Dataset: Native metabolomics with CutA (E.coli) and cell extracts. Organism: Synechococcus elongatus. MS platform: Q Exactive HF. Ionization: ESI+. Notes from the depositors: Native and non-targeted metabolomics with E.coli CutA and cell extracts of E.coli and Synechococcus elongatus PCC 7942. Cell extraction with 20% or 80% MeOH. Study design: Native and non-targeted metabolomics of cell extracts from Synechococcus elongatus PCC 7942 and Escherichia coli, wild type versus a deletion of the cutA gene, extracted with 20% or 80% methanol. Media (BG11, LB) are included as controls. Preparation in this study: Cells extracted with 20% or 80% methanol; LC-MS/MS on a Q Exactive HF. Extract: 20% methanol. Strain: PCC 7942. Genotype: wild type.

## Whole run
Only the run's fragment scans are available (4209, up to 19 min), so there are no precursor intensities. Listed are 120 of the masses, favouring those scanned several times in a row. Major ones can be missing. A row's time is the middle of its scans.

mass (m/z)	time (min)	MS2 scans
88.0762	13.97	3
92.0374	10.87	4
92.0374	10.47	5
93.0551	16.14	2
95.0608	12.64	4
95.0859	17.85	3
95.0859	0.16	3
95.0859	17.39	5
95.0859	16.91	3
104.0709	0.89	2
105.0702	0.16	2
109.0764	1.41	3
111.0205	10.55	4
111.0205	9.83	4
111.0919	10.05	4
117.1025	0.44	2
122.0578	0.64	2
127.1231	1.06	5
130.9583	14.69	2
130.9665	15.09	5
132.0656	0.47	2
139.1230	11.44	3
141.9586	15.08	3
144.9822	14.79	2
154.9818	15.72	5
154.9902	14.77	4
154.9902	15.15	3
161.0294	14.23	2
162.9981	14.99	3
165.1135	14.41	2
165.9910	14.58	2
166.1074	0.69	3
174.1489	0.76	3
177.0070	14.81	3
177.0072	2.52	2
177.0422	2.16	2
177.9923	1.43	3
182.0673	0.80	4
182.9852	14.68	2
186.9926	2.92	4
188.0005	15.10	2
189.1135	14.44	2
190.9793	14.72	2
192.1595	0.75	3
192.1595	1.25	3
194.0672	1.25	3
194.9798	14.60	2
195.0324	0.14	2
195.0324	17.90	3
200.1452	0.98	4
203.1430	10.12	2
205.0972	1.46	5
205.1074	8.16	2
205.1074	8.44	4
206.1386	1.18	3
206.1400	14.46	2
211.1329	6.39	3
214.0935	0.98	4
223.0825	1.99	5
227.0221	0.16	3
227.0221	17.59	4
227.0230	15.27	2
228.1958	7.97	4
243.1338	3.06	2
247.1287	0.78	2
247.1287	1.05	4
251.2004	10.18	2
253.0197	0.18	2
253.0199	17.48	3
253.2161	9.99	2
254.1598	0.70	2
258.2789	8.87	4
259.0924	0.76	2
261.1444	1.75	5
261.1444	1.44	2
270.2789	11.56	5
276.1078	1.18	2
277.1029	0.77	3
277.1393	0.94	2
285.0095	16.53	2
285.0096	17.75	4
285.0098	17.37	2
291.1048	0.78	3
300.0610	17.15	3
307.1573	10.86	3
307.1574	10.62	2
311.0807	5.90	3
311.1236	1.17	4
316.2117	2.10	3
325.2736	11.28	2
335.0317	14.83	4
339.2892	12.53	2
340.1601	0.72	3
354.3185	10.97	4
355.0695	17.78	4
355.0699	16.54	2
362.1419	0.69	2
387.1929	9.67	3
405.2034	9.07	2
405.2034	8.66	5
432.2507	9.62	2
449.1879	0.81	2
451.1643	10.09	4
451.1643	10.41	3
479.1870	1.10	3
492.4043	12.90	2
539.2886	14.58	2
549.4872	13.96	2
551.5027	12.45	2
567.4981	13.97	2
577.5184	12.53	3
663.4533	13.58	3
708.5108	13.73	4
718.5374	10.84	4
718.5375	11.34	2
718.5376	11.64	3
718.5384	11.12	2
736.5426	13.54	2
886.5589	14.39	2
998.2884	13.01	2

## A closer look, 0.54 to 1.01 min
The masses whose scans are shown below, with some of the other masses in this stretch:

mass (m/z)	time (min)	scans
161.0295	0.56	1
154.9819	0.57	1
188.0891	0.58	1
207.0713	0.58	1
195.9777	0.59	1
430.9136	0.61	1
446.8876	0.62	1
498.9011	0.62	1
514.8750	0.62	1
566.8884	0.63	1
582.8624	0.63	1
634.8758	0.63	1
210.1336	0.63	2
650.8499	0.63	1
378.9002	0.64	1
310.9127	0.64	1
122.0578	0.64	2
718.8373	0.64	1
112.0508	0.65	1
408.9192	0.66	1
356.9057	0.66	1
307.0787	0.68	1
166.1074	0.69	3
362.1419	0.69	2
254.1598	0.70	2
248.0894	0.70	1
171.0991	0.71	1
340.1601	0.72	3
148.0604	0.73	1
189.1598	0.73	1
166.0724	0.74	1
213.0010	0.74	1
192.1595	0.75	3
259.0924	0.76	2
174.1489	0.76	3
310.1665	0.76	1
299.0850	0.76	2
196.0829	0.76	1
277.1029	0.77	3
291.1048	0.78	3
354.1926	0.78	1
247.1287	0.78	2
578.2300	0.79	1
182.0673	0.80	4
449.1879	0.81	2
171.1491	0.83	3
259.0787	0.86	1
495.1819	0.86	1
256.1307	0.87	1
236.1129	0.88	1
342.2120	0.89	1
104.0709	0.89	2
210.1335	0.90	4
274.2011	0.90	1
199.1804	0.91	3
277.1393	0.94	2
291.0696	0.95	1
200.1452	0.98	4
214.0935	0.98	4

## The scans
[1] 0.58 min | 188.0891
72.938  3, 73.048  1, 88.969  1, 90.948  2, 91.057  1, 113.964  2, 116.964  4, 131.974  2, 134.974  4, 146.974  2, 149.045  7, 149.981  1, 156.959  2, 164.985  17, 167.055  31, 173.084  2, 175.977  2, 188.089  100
The ion is C6H15NNaO4+. This ion alone may not settle the call.

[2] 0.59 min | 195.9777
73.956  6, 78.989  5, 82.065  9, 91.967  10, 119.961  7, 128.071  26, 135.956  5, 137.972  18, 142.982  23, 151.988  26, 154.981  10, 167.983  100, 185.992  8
Reads as inorganic or metal-containing ion.

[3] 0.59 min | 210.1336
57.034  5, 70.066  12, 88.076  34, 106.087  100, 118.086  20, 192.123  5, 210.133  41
The ion is C8H20NO5+. Likely class: Organonitrogen compounds.
Annotated peaks: 57.034 C3H5O+ | 70.066 C4H8N+ | 88.076 C4H10NO+ | 106.087 C4H12NO2+ | 118.086 C5H12NO2+ loss of C3H8O3 | 192.123 C8H18NO4+ loss of H2O | 210.133 C8H20NO5+ (precursor)

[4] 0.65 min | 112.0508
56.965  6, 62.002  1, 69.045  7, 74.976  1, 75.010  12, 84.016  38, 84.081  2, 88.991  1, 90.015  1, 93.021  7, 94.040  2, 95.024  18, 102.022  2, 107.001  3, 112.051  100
C4H6N3O+; most likely C4H5N3O as [M+H]+. No structure assigned.

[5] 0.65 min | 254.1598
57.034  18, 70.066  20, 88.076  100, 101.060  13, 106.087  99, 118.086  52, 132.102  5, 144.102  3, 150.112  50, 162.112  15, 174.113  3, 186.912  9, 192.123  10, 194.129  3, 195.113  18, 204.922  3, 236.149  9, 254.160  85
The ion is C10H24NO6+.
Annotated peaks: 57.034 C3H5O+ | 70.066 C4H8N+ | 88.076 C4H10NO+ | 101.060 C5H9O2+ | 106.087 C4H12NO2+ | 118.086 C5H12NO2+ | 132.102 C6H14NO2+ | 150.112 C6H16NO3+ | 162.112 C7H16NO3+ loss of C3H8O3 | 192.123 C8H18NO4+ loss of C2H6O2 | 236.149 C10H22NO5+ loss of H2O | 254.160 C10H24NO6+ (precursor)

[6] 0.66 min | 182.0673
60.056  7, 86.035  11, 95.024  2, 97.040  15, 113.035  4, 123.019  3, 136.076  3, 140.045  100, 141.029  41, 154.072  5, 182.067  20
C6H8N5O2+; most likely C6H7N5O2 as [M+H]+. No structure assigned.
Annotated peaks: 97.040 C4H5N2O+ loss of C2H3N3O | 140.045 C5H6N3O2+ loss of CH2N2 | 154.072 C5H8N5O+ loss of CO | 182.067 C6H8N5O2+ (precursor)
Candidates for C6H7N5O2 [M+H]+, with the chance of each: NC1=NC(=O)C2NC=NC2C(=O)N1 (12%) | 4-hydroxy-2-imino-1,4a,8,8a-tetrahydropteridin-7-one, NC1=NC2NC(=O)C=NC2C(=O)N1 (11%) | NC(N)=NC(=O)c1c[nH]c(=O)cn1 (in silico) (6%) | 2-amino-4a,5,7,8-tetrahydropteridine-4,6-dione, NC1=NC(=O)C2NC(=O)CNC2=N1 (5%) | none of these (66%)

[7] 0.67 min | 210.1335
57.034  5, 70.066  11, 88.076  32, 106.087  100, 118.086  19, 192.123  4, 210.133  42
The ion is C8H20NO5+. Likely class: Organonitrogen compounds.
Annotated peaks: 57.034 C3H5O+ | 70.066 C4H8N+ | 88.076 C4H10NO+ | 106.087 C4H12NO2+ | 118.086 C5H12NO2+ loss of C3H8O3 | 192.123 C8H18NO4+ loss of H2O | 210.133 C8H20NO5+ (precursor)

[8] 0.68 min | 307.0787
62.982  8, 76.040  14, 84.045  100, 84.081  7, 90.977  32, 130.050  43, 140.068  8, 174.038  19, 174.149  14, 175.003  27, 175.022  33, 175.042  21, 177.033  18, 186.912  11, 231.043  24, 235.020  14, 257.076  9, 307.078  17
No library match. No formula scored well. By mass alone: 130.050 C5H8NO3+, 84.081 C5H10N+, 84.045 C4H6NO+, 76.040 C2H6NO2+.

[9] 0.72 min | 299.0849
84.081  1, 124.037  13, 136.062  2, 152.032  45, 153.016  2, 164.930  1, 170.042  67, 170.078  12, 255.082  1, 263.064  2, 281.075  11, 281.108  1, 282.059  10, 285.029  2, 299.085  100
[M+Na]+ of C10H16N2O7; best candidate, uncertain: .gamma.-Glutamyl-L-glutamic Acid, NC(CCC(=O)NC(CCC(=O)O)C(=O)O)C(=O)O. Likely class: Carboxylic acids and derivatives.
Annotated peaks: 124.037 C4H7NNaO2+ | 152.032 C5H7NNaO3+ | 170.042 C5H9NNaO4+ | 170.078 C6H13NNaO3+ | 281.075 C10H14N2NaO6+ loss of H2O | 282.059 C10H13NNaO7+ loss of NH3 | 299.085 C10H16N2NaO7+ (precursor)
Candidates for C10H16N2O7 [M+Na]+, with the chance of each: .gamma.-Glutamyl-L-glutamic Acid, NC(CCC(=O)NC(CCC(=O)O)C(=O)O)C(=O)O (67%) | Glu-glu, NC(CCC(=O)O)C(=O)NC(CCC(=O)O)C(=O)O (23%) | none of these (10%)

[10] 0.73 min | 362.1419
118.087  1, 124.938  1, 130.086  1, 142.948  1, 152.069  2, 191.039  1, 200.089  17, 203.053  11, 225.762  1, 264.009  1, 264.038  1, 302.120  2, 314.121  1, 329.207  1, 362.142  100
C13H25NNaO9+; most likely C13H25NO9 as [M+Na]+. No structure assigned.
Annotated peaks: 152.069 C6H11NNaO2+ | 200.089 C7H15NNaO4+ | 203.053 C6H12NaO6+ | 314.121 C12H21NNaO7+ loss of CH4O2 | 362.142 C13H25NNaO9+ (precursor)

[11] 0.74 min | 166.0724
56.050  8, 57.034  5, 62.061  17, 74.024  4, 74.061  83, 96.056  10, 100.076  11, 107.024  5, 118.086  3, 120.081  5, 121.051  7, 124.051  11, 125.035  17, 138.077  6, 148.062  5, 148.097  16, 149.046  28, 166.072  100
C6H8N5O+; most likely C6H7N5O as [M+H]+. No structure assigned.

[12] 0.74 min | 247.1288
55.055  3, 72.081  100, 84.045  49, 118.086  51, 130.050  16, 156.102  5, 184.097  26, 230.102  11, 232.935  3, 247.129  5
Likely gamma-glutamylvaline, CC(C)C(NC(=O)CCC(N)C(=O)O)C(=O)O (C10H18N2O5, [M+H]+). Likely class: Carboxylic acids and derivatives.
Annotated peaks: 72.081 C4H10N+ valine immonium | 84.045 C4H6NO+ | 118.086 C5H12NO2+ (piece *NC(C(=O)O)C(C)C) | 130.050 C5H8NO3+ (piece *C(=O)CCC(N)C(=O)O) | 156.102 C8H14NO2+ loss of C2H5NO3 | 184.097 C9H14NO3+ loss of CH5NO2 | 230.102 C10H16NO5+ loss of NH3 | 247.129 C10H19N2O5+ (precursor)
Candidates for C10H18N2O5 [M+H]+, with the chance of each: gamma-glutamylvaline, CC(C)C(NC(=O)CCC(N)C(=O)O)C(=O)O (71%) | 2-amino-5-[[(1S)-1-carboxybutyl]amino]-5-oxopentanoic acid, CCCC(NC(=O)CCC(N)C(=O)O)C(=O)O (4%) | none of these (25%)

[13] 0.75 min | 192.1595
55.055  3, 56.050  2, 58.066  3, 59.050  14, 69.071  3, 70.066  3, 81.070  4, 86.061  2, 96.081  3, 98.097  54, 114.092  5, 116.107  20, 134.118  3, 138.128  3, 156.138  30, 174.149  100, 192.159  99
C9H21NO3, seen as [M+H]+. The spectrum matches Triisopropanolamine, CC(O)CN(CC(C)O)CC(C)O (MSI level 2). Isomers are not excluded.
Annotated peaks: 59.050 C3H7O+ | 81.070 C6H9+ | 96.081 C6H10N+ | 98.097 C6H12N+ | 114.092 C6H12NO+ | 116.107 C6H14NO+ loss of C3H8O2 | 138.128 C9H16N+ loss of 3 H2O | 156.138 C9H18NO+ loss of 2 H2O | 174.149 C9H20NO2+ loss of H2O | 192.159 C9H22NO3+ (precursor)

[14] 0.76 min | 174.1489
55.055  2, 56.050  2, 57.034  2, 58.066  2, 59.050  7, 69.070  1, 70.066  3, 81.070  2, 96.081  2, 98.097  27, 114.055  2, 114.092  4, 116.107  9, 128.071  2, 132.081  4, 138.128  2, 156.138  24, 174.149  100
Elutes with scan 13, and the two masses fit one molecule, C9H21NO3, as [M+H]+ there and [M+H-H2O]+ here. So this ion is probably C9H20NO2+.
Annotated peaks: 55.055 C4H7+ | 56.050 C3H6N+ | 57.034 C3H5O+ | 58.066 C3H8N+ | 59.050 C3H7O+ | 69.070 C5H9+ | 70.066 C4H8N+ | 81.070 C6H9+ | 96.081 C6H10N+ | 98.097 C6H12N+ loss of C3H8O2 | 114.092 C6H12NO+ loss of C3H8O | 116.107 C6H14NO+ loss of C3H6O | 138.128 C9H16N+ loss of 2 H2O | 156.138 C9H18NO+ loss of H2O | 174.149 C9H20NO2+ (precursor)

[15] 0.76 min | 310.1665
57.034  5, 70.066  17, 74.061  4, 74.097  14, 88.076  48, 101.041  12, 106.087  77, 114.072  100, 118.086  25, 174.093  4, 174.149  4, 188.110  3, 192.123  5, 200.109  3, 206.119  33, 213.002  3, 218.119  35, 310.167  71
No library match. No formula scored well. By mass alone: 118.086 C5H12NO2+, 106.087 C4H12NO2+, 88.076 C4H10NO+, 74.097 C4H12N+.

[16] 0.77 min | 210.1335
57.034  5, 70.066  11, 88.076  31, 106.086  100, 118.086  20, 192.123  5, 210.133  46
The ion is C8H20NO5+. Likely class: Organonitrogen compounds.
Annotated peaks: 57.034 C3H5O+ | 70.066 C4H8N+ | 88.076 C4H10NO+ | 106.086 C4H12NO2+ | 118.086 C5H12NO2+ loss of C3H8O3 | 192.123 C8H18NO4+ loss of H2O | 210.133 C8H20NO5+ (precursor)

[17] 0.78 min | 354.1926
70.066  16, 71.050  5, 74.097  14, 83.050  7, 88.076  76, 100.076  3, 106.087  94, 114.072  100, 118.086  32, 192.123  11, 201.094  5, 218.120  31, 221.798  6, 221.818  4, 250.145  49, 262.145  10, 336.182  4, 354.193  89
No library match. No formula scored well. By mass alone: 118.086 C5H12NO2+, 106.087 C4H12NO2+, 88.076 C4H10NO+, 74.097 C4H12N+, 70.066 C4H8N+.

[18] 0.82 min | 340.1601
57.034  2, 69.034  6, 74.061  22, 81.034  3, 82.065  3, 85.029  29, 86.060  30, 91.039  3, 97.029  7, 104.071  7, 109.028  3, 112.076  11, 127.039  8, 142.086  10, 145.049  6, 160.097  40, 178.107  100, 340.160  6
Elutes with scan 10, and the two masses fit one molecule, C13H25NO9, as [M+Na]+ there and [M+H]+ here. So this ion is probably C13H26NO9+.
Annotated peaks: 69.034 C4H5O+ | 74.061 C3H8NO+ | 85.029 C4H5O2+ | 86.060 C4H8NO+ | 97.029 C5H5O2+ | 104.071 C4H10NO2+ | 112.076 C6H10NO+ | 127.039 C6H7O3+ | 142.086 C7H12NO2+ | 145.049 C6H9O4+ | 160.097 C7H14NO3+ | 178.107 C7H16NO4+ | 340.160 C13H26NO9+ (precursor)

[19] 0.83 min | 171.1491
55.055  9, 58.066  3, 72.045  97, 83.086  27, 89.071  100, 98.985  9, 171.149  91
C9H19N2O+; most likely C9H18N2O as [M+H]+. No structure assigned.
Annotated peaks: 55.055 C4H7+ | 72.045 C3H6NO+ loss of C6H13N | 83.086 C6H11+ loss of C3H8N2O | 89.071 C3H9N2O+ loss of C6H10 | 171.149 C9H19N2O+ (precursor)
Candidates for C9H18N2O [M+H]+, with the chance of each: 3-Cyclohexyl-1,1-dimethylurea, CN(C)C(=O)NC1CCCCC1 (28%) | none of these (72%)

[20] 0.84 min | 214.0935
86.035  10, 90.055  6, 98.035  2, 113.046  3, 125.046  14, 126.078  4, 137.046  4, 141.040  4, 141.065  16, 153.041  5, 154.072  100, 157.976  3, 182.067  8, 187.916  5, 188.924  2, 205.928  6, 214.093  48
C7H12N5O3+; most likely C7H11N5O3 as [M+H]+. No structure assigned. Likely class: Carboxylic acids and derivatives.
Annotated peaks: 90.055 C3H8NO2+ | 125.046 C4H5N4O+ loss of C3H7NO2 | 153.041 C5H5N4O2+ loss of C2H7NO | 154.072 C5H8N5O+ loss of C2H4O2 | 182.067 C6H8N5O2+ loss of CH4O | 214.093 C7H12N5O3+ (precursor)
Candidates for C7H11N5O3 [M+H]+, with the chance of each: COC(=O)CNc1nc(N)[nH]c(=O)c1N (in silico) (18%) | none of these (82%)

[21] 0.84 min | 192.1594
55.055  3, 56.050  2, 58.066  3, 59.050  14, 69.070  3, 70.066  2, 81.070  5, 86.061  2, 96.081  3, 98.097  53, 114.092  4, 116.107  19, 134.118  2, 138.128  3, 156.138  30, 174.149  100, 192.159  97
Putatively Triisopropanolamine (C9H21NO3, [M+H]+): CC(O)CN(CC(C)O)CC(C)O Regioisomers cannot be ruled out by MS2.
Annotated peaks: 59.050 C3H7O+ | 81.070 C6H9+ | 96.081 C6H10N+ | 98.097 C6H12N+ | 114.092 C6H12NO+ | 116.107 C6H14NO+ loss of C3H8O2 | 138.128 C9H16N+ loss of 3 H2O | 156.138 C9H18NO+ loss of 2 H2O | 174.149 C9H20NO2+ loss of H2O | 192.159 C9H22NO3+ (precursor)

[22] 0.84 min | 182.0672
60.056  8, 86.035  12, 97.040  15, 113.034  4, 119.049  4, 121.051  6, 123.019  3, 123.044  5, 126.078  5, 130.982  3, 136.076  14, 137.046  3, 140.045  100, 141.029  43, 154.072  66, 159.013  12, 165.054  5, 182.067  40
C6H8N5O2+; most likely C6H7N5O2 as [M+H]+. No structure assigned.
Annotated peaks: 97.040 C4H5N2O+ loss of C2H3N3O | 113.034 C4H5N2O2+ loss of C2H3N3 | 121.051 C5H5N4+ loss of CH3NO2 | 140.045 C5H6N3O2+ loss of CH2N2 | 154.072 C5H8N5O+ loss of CO | 182.067 C6H8N5O2+ (precursor)
Candidates for C6H7N5O2 [M+H]+, with the chance of each: NC1=NC(=O)C2NC=NC2C(=O)N1 (12%) | 4-hydroxy-2-imino-1,4a,8,8a-tetrahydropteridin-7-one, NC1=NC2NC(=O)C=NC2C(=O)N1 (11%) | NC(N)=NC(=O)c1c[nH]c(=O)cn1 (in silico) (6%) | 2-amino-4a,5,7,8-tetrahydropteridine-4,6-dione, NC1=NC(=O)C2NC(=O)CNC2=N1 (5%) | none of these (66%)

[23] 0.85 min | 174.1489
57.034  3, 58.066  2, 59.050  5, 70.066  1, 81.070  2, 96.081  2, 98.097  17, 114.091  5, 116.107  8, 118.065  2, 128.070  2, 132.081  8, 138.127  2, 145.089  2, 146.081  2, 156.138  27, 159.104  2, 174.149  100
Elutes with scan 13, and together they fit one molecule, C9H21NO3, as [M+H]+ there and [M+H-H2O]+ here. So this ion is probably C9H20NO2+.
Annotated peaks: 57.034 C3H5O+ | 58.066 C3H8N+ | 59.050 C3H7O+ | 70.066 C4H8N+ | 81.070 C6H9+ | 96.081 C6H10N+ | 98.097 C6H12N+ loss of C3H8O2 | 114.091 C6H12NO+ loss of C3H8O | 116.107 C6H14NO+ loss of C3H6O | 138.127 C9H16N+ loss of 2 H2O | 156.138 C9H18NO+ loss of H2O | 174.149 C9H20NO2+ (precursor)

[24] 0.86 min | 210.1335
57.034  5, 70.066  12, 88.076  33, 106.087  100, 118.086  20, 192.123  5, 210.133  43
The ion is C8H20NO5+. Likely class: Organonitrogen compounds.
Annotated peaks: 57.034 C3H5O+ | 70.066 C4H8N+ | 88.076 C4H10NO+ | 106.087 C4H12NO2+ | 118.086 C5H12NO2+ loss of C3H8O3 | 192.123 C8H18NO4+ loss of H2O | 210.133 C8H20NO5+ (precursor)

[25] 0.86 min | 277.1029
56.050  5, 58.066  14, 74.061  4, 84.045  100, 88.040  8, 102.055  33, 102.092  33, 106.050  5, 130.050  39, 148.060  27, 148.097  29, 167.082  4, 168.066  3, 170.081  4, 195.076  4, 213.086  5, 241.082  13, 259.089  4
Elutes with scan 9, and together they fit one molecule, C10H16N2O7, as [M+Na]+ there and [M+H]+ here. That would make the ion C10H17N2O7+.
Annotated peaks: 56.050 C3H6N+ | 58.066 C3H8N+ | 74.061 C3H8NO+ | 84.045 C4H6NO+ | 88.040 C3H6NO2+ | 102.055 C4H8NO2+ | 102.092 C5H12NO+ | 106.050 C3H8NO3+ | 130.050 C5H8NO3+ | 148.060 C5H10NO4+ | 148.097 C6H14NO3+ | 170.081 C8H12NO3+ | 241.082 C10H13N2O5+ loss of 2 H2O
Candidates for C10H16N2O7 [M+H]+, with the chance of each: Glu-glu, NC(CCC(=O)O)C(=O)NC(CCC(=O)O)C(=O)O (61%) | .gamma.-Glutamyl-L-glutamic Acid, NC(CCC(=O)NC(CCC(=O)O)C(=O)O)C(=O)O (7%) | none of these (32%)

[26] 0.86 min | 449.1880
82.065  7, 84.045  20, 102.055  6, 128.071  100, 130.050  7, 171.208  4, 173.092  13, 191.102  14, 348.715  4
C17H29N4O10+; most likely C17H28N4O10 as [M+H]+. No structure assigned. Likely class: Carboxylic acids and derivatives.
Annotated peaks: 82.065 C5H8N+ | 84.045 C4H6NO+ | 102.055 C4H8NO2+ | 128.071 C6H10NO2+ | 130.050 C5H8NO3+ | 173.092 C7H13N2O3+ | 191.102 C7H15N2O4+
Candidates for C17H28N4O10 [M+H]+, with the chance of each: NC(CCCC(NC(=O)CCC(NC(=O)C(N)CCC(=O)O)C(=O)O)C(=O)O)C(=O)O (in silico) (11%) | NC(CCCC(NC(=O)CCC(NC(=O)CCC(N)C(=O)O)C(=O)O)C(=O)O)C(=O)O (in silico) (7%) | none of these (82%)

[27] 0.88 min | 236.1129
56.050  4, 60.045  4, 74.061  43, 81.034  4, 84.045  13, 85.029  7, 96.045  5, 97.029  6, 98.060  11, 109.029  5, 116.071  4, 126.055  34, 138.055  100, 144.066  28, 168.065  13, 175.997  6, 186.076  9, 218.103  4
[M+H]+ of C9H17NO6; best candidate, uncertain: Methyl 2-acetamido-2-deoxy-glucopyranoside, COC1OC(CO)C(O)C(O)C1NC(C)=O. Likely class: Organooxygen compounds.
Annotated peaks: 56.050 C3H6N+ | 74.061 C3H8NO+ | 84.045 C4H6NO+ | 85.029 C4H5O2+ | 96.045 C5H6NO+ | 97.029 C5H5O2+ | 98.060 C5H8NO+ | 109.029 C6H5O2+ | 126.055 C6H8NO2+ | 138.055 C7H8NO2+ | 144.066 C6H10NO3+ loss of C3H8O3 | 168.065 C8H10NO3+ | 186.076 C8H12NO4+
Candidates for C9H17NO6 [M+H]+, with the chance of each: Methyl 2-acetamido-2-deoxy-glucopyranoside, COC1OC(CO)C(O)C(O)C1NC(C)=O (51%) | COC1C(O)C(CO)OC(O)C1NC(C)=O (12%) | none of these (37%)

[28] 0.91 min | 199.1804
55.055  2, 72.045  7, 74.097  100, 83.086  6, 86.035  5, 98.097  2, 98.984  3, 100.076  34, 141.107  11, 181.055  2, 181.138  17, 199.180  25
C11H23N2O+; most likely C11H22N2O as [M+H]+. No structure assigned. Likely class: Organic carbonic acids and derivatives.
Annotated peaks: 72.045 C3H6NO+ | 74.097 C4H12N+ | 83.086 C6H11+ | 100.076 C5H10NO+ loss of C6H13N | 199.180 C11H23N2O+ (precursor)
Candidates for C11H22N2O [M+H]+, with the chance of each: 3-cyclohexyl-1,1-diethylurea, CCN(CC)C(=O)NC1CCCCC1 (20%) | none of these (80%)

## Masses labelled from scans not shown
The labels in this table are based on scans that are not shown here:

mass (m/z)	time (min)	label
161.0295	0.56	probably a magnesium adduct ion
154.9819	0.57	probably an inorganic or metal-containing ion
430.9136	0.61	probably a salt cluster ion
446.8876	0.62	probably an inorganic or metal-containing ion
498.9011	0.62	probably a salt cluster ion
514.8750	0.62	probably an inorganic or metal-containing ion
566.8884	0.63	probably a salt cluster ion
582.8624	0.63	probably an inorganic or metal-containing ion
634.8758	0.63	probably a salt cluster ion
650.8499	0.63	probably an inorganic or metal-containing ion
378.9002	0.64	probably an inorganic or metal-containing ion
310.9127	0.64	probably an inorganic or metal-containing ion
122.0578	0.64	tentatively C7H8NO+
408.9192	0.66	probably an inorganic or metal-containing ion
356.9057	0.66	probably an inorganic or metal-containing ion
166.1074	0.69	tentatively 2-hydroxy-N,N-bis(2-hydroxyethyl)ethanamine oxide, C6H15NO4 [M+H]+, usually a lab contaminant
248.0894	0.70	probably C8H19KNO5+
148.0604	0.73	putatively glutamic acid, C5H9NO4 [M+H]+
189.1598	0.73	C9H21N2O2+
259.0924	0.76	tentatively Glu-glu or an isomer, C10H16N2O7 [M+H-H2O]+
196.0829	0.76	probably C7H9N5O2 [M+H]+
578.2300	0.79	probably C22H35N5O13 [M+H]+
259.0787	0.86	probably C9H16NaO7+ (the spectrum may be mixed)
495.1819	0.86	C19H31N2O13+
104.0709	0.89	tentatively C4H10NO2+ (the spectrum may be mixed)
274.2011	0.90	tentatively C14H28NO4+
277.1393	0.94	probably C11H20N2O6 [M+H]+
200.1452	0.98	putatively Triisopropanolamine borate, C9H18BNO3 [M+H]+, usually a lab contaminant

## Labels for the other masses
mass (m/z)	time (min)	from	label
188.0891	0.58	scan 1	probably C6H15NNaO4+
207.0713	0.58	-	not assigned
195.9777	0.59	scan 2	probably an inorganic or metal-containing ion
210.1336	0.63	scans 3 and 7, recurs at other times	C8H20NO5+ (perhaps background, or a peak's tail)
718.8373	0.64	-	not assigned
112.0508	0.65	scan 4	probably C4H5N3O [M+H]+
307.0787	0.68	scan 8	not assigned
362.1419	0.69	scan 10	probably C13H25NO9 [M+Na]+
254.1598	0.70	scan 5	C10H24NO6+
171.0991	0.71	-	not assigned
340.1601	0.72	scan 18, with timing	probably [M+H]+ of the molecule that gives 362.1419 (C13H25NO9)
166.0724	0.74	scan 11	probably C6H7N5O [M+H]+
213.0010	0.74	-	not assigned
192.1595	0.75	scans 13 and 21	putatively Triisopropanolamine, C9H21NO3 [M+H]+, usually a lab contaminant
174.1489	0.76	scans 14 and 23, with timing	probably [M+H-H2O]+ of the molecule that gives 192.1595 (putatively Triisopropanolamine), usually a lab contaminant
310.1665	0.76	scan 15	not assigned
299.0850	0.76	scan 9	tentatively .gamma.-Glutamyl-L-glutamic Acid, C10H16N2O7 [M+Na]+
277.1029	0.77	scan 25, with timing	probably [M+H]+ of the molecule that gives 299.0850 (tentatively .gamma.-Glutamyl-L-glutamic Acid)
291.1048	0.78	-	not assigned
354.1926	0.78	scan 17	not assigned
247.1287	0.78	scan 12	likely gamma-glutamylvaline, C10H18N2O5 [M+H]+
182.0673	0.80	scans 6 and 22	probably C6H7N5O2 [M+H]+
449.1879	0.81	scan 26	probably C17H28N4O10 [M+H]+
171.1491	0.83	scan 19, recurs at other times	probably C9H18N2O [M+H]+ (perhaps background, or a peak's tail)
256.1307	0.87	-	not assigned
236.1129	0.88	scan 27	tentatively Methyl 2-acetamido-2-deoxy-glucopyranoside, C9H17NO6 [M+H]+
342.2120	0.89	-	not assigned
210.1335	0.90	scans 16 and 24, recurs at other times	C8H20NO5+ (perhaps background, or a peak's tail)
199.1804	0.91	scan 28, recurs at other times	probably C11H22N2O [M+H]+ (perhaps background, or a peak's tail)
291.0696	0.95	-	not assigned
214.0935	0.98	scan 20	probably C7H11N5O3 [M+H]+

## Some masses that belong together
- At 0.69 min, 2 masses probably come from one molecule, C13H25NO9: 362.1419 [M+Na]+ and 340.1601 [M+H]+.
- At 0.75 min, 2 masses probably come from one molecule, putatively Triisopropanolamine (C9H21NO3), usually a lab contaminant: 192.1595 [M+H]+ and 174.1489 [M+H-H2O]+.
- At 0.76 min, 2 masses probably come from one molecule, tentatively .gamma.-Glutamyl-L-glutamic Acid (C10H16N2O7): 299.0850 [M+Na]+ and 277.1029 [M+H]+.